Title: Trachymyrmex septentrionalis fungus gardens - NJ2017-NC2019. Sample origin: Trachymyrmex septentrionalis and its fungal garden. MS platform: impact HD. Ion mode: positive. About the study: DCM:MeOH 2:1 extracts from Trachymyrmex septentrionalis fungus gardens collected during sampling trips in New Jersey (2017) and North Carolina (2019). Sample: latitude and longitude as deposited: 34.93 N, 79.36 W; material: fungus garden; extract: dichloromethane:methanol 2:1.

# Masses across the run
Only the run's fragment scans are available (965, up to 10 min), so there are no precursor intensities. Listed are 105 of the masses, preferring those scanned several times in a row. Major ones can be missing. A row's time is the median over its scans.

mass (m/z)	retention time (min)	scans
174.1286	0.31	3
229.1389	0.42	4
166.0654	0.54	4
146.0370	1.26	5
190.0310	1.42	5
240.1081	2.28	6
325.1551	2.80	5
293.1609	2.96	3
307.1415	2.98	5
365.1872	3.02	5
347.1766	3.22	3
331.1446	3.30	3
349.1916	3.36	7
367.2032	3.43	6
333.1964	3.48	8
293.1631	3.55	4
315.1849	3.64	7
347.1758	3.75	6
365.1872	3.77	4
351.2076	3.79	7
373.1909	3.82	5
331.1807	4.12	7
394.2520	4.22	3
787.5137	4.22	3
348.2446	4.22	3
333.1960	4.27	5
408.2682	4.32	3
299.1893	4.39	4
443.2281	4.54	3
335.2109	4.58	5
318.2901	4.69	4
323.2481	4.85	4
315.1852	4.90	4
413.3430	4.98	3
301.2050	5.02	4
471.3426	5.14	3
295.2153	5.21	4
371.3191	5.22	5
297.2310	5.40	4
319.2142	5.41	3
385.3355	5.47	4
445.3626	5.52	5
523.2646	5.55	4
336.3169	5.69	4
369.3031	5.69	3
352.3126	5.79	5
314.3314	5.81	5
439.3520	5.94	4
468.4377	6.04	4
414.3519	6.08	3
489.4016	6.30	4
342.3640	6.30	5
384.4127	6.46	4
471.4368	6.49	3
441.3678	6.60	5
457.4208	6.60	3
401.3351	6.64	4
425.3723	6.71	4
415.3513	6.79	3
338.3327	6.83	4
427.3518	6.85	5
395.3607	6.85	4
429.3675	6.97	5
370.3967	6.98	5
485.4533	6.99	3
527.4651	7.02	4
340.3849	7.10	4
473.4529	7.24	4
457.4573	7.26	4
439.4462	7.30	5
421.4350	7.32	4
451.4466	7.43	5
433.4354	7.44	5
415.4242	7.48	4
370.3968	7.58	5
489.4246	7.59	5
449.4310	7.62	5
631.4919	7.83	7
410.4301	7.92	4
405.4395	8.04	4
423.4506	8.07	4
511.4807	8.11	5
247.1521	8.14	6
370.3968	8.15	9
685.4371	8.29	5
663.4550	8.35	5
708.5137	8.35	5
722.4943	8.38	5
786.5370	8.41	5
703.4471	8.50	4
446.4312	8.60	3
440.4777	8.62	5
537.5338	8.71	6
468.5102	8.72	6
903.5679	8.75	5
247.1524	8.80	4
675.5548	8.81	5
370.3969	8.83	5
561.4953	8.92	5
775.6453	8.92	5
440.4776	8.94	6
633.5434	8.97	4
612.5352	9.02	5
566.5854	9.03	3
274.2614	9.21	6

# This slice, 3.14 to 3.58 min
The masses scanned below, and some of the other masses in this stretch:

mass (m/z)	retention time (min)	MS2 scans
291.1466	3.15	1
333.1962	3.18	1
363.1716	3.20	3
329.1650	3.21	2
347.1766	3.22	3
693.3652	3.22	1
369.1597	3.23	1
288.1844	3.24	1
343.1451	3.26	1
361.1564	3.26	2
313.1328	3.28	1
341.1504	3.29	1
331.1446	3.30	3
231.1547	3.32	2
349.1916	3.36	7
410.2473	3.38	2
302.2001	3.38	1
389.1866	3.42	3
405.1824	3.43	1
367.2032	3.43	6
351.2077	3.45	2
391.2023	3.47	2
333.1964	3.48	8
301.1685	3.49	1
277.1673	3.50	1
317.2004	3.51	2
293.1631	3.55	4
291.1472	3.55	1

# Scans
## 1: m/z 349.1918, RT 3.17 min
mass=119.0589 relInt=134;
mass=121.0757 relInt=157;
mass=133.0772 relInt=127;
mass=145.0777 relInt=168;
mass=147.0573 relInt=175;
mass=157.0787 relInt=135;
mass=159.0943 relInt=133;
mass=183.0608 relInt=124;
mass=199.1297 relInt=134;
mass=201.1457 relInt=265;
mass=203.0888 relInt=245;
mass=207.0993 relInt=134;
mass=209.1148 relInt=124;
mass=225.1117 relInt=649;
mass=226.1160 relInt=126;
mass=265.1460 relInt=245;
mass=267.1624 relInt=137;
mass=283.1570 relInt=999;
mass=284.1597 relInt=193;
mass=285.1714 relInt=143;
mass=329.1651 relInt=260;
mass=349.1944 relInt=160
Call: Tentative composition C22H25N2O2+. Another ion of the same compound would help confirm this. Much of the strong signal is not assigned to this ion.

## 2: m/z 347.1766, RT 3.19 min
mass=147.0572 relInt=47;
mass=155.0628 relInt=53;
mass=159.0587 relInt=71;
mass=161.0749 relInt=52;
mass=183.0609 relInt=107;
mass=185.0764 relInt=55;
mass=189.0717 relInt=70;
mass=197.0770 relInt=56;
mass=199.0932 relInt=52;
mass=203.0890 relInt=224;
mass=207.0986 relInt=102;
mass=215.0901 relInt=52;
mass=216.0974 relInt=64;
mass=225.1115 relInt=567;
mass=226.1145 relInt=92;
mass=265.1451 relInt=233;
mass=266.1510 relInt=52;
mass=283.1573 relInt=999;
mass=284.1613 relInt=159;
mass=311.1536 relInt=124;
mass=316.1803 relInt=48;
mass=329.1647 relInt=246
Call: Tentative composition C22H23N2O2+. Another ion of the same compound would help confirm this.

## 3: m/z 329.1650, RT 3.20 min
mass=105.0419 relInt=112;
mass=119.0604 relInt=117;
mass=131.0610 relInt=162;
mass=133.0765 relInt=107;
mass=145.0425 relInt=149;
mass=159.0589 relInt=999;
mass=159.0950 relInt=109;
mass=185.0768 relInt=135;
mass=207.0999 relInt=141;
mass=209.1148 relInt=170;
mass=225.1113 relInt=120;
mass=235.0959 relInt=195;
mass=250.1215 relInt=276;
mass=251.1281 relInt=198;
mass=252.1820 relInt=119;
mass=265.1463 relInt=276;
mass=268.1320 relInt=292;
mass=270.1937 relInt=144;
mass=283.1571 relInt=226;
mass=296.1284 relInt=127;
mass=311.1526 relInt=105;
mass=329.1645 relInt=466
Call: Mass differences fit H2O to 311.1526. Formula candidates: C14H25N4O3S+, score 0.64. If right, neutral C14H24N4O3S, [M+H]+. Under C14H25N4O3S+: fragments: 311.1526 C14H23N4O2S+, 250.1215 C9H20N3O3S+, 159.0950 C7H15N2S+, 159.0589 C6H11N2OS+, 145.0425 C5H9N2OS+, 119.0604 C7H7N2+. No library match.

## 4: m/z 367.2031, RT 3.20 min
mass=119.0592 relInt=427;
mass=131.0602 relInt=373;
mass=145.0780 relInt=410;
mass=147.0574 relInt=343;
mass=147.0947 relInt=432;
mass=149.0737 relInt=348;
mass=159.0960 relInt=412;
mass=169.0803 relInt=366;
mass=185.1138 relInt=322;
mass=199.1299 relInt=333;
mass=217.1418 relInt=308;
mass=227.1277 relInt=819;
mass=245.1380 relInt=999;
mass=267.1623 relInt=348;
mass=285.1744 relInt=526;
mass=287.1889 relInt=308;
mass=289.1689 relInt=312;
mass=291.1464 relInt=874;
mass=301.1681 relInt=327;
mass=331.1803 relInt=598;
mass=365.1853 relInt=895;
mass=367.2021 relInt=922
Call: The ion is C22H27N2O3+. A better scan would help confirm this.

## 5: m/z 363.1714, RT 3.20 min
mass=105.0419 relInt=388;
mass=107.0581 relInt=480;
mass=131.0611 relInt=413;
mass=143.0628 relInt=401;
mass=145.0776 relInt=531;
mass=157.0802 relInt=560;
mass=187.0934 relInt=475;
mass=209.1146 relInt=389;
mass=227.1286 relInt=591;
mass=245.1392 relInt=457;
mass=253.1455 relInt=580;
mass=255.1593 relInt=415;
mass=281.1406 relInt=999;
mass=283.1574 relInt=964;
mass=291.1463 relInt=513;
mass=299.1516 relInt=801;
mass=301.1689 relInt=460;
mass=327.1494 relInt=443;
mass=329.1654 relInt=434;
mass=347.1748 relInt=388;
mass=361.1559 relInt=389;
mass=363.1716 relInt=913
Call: Tentative composition C22H23N2O3+. Another ion of the same compound would help confirm this.

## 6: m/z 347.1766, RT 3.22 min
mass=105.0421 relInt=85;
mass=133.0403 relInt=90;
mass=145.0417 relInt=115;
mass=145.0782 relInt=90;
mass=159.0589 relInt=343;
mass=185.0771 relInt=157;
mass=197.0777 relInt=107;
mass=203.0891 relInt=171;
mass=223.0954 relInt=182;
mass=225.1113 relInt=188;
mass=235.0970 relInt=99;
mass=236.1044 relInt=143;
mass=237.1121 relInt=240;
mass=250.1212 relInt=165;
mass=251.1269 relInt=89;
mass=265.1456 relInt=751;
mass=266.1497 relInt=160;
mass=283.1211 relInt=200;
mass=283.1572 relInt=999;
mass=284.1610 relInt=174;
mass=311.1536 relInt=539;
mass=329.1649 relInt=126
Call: Tentative composition C22H23N2O2+. Another ion of the same compound would help confirm this. (p = 0.69).
Assigned peaks: 329.1649: C22H21N2O+; 311.1536: C22H19N2+; 283.1572: C18H21NO2+•; 265.1456: C18H19NO+•; 133.0403: C7H5N2O+

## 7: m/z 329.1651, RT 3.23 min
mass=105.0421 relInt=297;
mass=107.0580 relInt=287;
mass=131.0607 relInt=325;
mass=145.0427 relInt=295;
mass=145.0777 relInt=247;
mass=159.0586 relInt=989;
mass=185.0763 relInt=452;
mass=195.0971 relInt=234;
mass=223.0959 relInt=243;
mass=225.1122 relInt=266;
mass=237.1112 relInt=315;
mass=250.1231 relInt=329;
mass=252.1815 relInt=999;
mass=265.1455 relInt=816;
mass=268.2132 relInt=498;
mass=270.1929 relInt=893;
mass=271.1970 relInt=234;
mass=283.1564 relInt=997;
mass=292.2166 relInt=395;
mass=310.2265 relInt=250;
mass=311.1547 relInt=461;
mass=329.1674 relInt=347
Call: Mass differences fit H2O to 311.1547. No confident formula. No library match.

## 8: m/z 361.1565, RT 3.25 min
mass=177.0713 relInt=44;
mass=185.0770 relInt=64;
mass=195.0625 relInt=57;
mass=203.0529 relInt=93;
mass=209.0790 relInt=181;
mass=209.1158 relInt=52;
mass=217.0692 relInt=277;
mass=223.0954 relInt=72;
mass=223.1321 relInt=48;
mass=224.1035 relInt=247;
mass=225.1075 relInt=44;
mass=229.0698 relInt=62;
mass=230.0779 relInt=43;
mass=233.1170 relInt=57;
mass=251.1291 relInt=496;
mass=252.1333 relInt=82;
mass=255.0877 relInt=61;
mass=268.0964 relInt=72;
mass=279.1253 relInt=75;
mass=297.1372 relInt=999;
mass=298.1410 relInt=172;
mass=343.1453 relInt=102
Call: C19H22FN2O4+; most likely C19H21FN2O4 as [M+H]+. No structure assigned. A better scan would help confirm this. (p = 0.80).
Assigned peaks: 343.1453: C19H20FN2O3+; 297.1372: C15H20FNO4+•; 268.0964: C16H14NO3+; 233.1170: C14H17O3+; 224.1035: C12H16O4+•; 223.1321: C13H19O3+; 185.0770: C13H10F+; 177.0713: C11H10FO+
Ranked candidates for C19H21FN2O4 [M+H]+: nadifloxacin, CC1CCc2c(N3CCC(O)CC3)c(F)cc3c(=O)c(C(=O)O)cn1c23 25%; CC1C(=O)Cc2c(N3CCC(O)CC3)c(F)cc3c2N1C=CC3C(=O)O 5%; other 70%

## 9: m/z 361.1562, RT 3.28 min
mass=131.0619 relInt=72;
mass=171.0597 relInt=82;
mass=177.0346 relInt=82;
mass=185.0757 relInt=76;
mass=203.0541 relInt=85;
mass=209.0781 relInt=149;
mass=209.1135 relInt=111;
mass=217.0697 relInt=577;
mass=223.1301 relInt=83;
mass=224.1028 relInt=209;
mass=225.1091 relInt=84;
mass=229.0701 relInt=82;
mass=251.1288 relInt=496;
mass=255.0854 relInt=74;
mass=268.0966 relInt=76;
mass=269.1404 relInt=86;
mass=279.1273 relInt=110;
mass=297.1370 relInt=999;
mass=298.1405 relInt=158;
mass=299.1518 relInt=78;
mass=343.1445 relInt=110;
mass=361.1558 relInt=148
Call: Tentative composition C19H22FN2O4+. A better scan would help confirm this.

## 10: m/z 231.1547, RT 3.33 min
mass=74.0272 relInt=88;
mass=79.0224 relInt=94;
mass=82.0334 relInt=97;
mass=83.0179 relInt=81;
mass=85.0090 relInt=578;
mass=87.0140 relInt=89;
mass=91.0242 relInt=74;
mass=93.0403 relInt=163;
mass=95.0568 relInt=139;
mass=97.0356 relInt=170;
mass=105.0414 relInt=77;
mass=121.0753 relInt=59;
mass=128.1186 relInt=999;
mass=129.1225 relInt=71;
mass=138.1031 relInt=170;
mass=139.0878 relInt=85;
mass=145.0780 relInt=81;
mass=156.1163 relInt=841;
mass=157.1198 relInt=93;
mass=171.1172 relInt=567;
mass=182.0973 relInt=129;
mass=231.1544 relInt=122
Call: No confident formula. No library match.

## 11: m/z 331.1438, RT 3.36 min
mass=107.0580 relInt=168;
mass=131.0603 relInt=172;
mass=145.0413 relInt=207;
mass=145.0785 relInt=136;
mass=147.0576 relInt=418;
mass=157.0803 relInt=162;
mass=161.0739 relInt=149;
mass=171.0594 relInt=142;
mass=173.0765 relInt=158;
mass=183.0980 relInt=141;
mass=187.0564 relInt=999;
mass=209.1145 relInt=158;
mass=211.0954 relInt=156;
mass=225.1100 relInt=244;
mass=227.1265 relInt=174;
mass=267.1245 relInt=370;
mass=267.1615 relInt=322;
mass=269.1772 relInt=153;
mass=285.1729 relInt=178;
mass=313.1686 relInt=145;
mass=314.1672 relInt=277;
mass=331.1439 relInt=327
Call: No confident formula. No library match.

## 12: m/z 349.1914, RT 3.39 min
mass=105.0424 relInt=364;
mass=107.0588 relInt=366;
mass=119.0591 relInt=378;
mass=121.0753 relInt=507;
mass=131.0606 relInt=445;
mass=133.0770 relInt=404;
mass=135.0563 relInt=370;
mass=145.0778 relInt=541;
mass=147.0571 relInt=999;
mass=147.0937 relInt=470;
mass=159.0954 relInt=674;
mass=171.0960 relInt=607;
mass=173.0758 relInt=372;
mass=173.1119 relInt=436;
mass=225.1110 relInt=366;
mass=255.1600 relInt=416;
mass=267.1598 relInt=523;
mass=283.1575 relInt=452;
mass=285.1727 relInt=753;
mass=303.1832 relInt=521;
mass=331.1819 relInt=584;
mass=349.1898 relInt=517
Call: Tentative composition C22H25N2O2+. Another ion of the same compound would help confirm this. Much of the strong signal is not assigned to this ion.

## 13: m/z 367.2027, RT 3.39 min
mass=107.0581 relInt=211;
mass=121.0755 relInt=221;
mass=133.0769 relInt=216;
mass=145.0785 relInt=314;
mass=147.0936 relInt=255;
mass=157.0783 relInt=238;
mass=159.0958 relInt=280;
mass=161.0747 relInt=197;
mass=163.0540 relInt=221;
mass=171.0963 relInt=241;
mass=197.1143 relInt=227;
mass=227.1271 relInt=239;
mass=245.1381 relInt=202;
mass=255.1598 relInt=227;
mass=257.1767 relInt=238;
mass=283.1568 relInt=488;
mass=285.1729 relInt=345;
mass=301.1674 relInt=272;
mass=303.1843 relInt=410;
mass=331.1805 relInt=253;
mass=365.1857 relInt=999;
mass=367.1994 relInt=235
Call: The ion is C22H27N2O3+. A better scan would help confirm this.

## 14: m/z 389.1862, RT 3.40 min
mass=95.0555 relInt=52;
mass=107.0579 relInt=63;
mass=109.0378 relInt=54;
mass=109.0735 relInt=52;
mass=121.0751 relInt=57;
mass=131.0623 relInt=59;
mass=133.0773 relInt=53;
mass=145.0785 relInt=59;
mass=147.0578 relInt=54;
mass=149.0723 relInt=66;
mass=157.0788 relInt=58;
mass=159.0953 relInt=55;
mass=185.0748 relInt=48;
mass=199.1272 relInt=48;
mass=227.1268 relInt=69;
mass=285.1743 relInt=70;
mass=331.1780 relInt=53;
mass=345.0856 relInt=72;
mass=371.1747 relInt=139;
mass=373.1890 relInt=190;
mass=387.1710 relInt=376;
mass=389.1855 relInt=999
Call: Tentative composition C24H25N2O3+. A better scan would help confirm this.

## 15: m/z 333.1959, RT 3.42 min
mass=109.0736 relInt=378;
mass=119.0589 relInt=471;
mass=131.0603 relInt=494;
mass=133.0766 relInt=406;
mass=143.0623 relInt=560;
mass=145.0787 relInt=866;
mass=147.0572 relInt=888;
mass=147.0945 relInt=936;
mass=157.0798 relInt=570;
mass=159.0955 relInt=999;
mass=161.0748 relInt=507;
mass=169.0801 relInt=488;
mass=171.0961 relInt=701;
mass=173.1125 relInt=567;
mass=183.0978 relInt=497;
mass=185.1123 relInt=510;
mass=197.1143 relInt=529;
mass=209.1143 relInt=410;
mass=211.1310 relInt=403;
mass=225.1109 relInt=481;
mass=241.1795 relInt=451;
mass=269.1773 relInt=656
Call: No confident formula. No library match.

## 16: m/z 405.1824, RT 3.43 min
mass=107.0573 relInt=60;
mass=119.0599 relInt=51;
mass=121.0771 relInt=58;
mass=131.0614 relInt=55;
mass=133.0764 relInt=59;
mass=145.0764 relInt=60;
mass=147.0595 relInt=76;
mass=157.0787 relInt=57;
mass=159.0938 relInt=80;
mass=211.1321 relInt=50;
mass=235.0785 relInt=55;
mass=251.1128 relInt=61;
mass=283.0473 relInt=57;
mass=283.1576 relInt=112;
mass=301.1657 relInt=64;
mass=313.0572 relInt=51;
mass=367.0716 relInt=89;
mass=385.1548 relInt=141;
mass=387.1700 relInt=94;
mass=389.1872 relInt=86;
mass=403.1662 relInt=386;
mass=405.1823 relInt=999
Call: Mass differences fit H2O to 387.1700. Fragments with one fitting formula: 119.0599 C7H7N2+. No confident formula. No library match.

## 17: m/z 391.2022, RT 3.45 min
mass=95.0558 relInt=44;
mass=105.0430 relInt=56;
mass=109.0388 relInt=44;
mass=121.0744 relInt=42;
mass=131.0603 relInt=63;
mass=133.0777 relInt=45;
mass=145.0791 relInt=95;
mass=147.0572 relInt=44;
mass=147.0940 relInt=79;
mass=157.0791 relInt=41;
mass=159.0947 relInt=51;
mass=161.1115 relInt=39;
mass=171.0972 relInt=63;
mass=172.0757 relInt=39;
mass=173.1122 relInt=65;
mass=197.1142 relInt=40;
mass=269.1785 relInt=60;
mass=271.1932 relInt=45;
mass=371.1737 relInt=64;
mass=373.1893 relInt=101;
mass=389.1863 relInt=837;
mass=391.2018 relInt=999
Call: Tentative composition C24H27N2O3+.

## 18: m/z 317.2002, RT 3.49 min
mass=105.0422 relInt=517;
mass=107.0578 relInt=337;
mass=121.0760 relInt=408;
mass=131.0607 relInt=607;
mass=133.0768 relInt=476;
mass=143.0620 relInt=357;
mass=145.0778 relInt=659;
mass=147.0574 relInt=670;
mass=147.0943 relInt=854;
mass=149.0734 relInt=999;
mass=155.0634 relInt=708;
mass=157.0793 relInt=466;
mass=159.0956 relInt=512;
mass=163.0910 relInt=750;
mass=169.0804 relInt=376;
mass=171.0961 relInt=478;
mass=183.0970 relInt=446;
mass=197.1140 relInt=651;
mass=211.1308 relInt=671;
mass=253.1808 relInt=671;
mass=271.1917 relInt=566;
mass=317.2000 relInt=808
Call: Fragments with one fitting formula: 121.0760 C7H9N2+. No confident formula. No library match.

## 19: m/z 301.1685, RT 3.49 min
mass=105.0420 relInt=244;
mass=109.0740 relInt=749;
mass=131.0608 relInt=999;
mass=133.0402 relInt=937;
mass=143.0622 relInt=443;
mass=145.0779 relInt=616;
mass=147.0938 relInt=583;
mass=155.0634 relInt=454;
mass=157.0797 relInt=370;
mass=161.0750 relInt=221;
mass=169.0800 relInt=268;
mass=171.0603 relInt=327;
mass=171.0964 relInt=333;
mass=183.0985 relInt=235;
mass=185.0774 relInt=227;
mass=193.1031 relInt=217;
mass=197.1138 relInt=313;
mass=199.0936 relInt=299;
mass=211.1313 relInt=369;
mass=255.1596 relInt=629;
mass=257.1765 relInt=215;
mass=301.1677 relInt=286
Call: No confident formula. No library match.

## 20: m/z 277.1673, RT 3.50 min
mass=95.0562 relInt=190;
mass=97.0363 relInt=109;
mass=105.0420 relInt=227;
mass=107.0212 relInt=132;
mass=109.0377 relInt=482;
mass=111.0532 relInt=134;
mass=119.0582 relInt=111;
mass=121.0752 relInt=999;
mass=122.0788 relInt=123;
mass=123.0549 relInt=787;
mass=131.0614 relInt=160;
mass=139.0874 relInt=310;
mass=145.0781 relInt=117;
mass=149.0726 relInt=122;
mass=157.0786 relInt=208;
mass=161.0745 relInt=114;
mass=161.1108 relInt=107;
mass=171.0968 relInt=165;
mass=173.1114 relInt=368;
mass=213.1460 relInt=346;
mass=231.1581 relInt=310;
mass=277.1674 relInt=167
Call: Fragments with one fitting formula: 123.0549 C6H7N2O+. No confident formula. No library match.

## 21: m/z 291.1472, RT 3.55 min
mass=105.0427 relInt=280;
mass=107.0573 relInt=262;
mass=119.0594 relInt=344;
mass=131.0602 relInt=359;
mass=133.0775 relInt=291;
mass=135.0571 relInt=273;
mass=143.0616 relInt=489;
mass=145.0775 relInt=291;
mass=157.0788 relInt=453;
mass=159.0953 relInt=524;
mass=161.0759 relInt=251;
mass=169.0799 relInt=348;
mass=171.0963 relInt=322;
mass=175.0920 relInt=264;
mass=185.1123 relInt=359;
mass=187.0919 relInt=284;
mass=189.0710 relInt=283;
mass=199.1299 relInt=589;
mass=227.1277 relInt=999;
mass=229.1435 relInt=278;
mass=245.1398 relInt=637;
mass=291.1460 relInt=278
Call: No confident formula. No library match.

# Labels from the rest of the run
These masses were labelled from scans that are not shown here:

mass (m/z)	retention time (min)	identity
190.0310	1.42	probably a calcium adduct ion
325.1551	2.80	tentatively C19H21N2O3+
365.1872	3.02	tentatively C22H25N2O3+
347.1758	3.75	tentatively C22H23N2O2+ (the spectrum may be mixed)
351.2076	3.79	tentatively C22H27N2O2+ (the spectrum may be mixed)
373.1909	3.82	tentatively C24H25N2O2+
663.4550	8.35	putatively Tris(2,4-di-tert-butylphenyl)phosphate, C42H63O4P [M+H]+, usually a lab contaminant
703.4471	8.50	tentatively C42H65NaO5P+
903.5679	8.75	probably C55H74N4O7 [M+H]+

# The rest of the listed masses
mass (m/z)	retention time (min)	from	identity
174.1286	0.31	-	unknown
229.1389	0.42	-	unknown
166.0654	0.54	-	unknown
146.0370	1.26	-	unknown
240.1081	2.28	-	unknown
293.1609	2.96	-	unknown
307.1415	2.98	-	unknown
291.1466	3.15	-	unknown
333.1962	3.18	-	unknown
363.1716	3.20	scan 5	tentatively C22H23N2O3+
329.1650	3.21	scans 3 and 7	unknown
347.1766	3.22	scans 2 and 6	tentatively C22H23N2O2+
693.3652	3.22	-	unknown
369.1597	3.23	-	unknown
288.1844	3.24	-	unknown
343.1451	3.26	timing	probably [M+H-H2O]+ of the molecule that gives 361.1564 (C19H21FN2O4)
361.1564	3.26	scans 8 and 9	probably C19H21FN2O4 [M+H]+
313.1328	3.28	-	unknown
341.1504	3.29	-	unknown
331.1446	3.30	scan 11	unknown
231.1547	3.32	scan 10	unknown
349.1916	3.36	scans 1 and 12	tentatively C22H25N2O2+ (the spectrum may be mixed)
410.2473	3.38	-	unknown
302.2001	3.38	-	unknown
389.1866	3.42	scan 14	tentatively C24H25N2O3+
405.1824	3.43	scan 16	unknown
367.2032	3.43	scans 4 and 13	probably C22H27N2O3+
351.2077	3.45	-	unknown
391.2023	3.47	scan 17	tentatively C24H27N2O3+
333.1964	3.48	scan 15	unknown
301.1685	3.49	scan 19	unknown
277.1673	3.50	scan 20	unknown
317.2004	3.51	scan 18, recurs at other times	unknown (perhaps background, or a peak's tail)
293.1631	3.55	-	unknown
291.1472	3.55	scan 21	unknown
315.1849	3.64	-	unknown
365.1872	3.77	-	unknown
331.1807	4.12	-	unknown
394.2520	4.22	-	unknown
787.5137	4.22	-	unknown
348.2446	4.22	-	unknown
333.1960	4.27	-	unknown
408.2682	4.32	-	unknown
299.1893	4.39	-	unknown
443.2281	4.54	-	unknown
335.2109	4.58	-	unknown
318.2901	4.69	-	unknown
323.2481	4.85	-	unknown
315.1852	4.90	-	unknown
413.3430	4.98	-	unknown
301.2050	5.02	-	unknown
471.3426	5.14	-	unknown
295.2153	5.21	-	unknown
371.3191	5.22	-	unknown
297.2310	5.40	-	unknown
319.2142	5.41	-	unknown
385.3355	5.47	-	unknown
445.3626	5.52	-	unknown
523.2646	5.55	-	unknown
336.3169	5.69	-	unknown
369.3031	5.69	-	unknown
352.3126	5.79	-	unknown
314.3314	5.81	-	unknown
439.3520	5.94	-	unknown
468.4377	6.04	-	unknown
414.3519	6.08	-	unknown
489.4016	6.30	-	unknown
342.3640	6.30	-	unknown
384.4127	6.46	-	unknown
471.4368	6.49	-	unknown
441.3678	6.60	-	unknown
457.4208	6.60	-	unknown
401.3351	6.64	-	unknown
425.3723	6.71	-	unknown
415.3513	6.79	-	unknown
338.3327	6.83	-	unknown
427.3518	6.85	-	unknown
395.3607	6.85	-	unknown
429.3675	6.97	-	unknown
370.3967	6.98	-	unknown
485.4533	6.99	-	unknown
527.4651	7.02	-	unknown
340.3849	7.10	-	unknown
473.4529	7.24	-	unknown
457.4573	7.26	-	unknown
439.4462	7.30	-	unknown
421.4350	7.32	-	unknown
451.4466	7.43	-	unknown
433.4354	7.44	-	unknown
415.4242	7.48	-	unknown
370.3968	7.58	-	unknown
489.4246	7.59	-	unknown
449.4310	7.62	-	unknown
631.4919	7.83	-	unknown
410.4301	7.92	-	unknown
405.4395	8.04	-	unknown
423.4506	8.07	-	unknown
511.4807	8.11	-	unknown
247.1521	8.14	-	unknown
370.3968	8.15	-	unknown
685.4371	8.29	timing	probably [M+Na]+ of the molecule that gives 663.4550 (putatively Tris(2,4-di-tert-butylphenyl)phosphate), usually a lab contaminant
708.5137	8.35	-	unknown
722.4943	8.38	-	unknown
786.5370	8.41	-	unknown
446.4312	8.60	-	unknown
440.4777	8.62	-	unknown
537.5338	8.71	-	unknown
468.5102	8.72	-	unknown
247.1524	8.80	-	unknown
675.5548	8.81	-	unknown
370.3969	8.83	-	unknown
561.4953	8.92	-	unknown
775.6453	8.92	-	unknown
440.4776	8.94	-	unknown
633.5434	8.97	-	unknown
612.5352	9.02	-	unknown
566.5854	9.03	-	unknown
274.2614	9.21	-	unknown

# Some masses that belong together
- At 3.26 min, 2 masses probably come from one molecule, C19H21FN2O4: 361.1564 [M+H]+ and 343.1451 [M+H-H2O]+.
- At 8.35 min, 2 masses probably come from one molecule, putatively Tris(2,4-di-tert-butylphenyl)phosphate (C42H63O4P), usually a lab contaminant: 663.4550 [M+H]+ and 685.4371 [M+Na]+.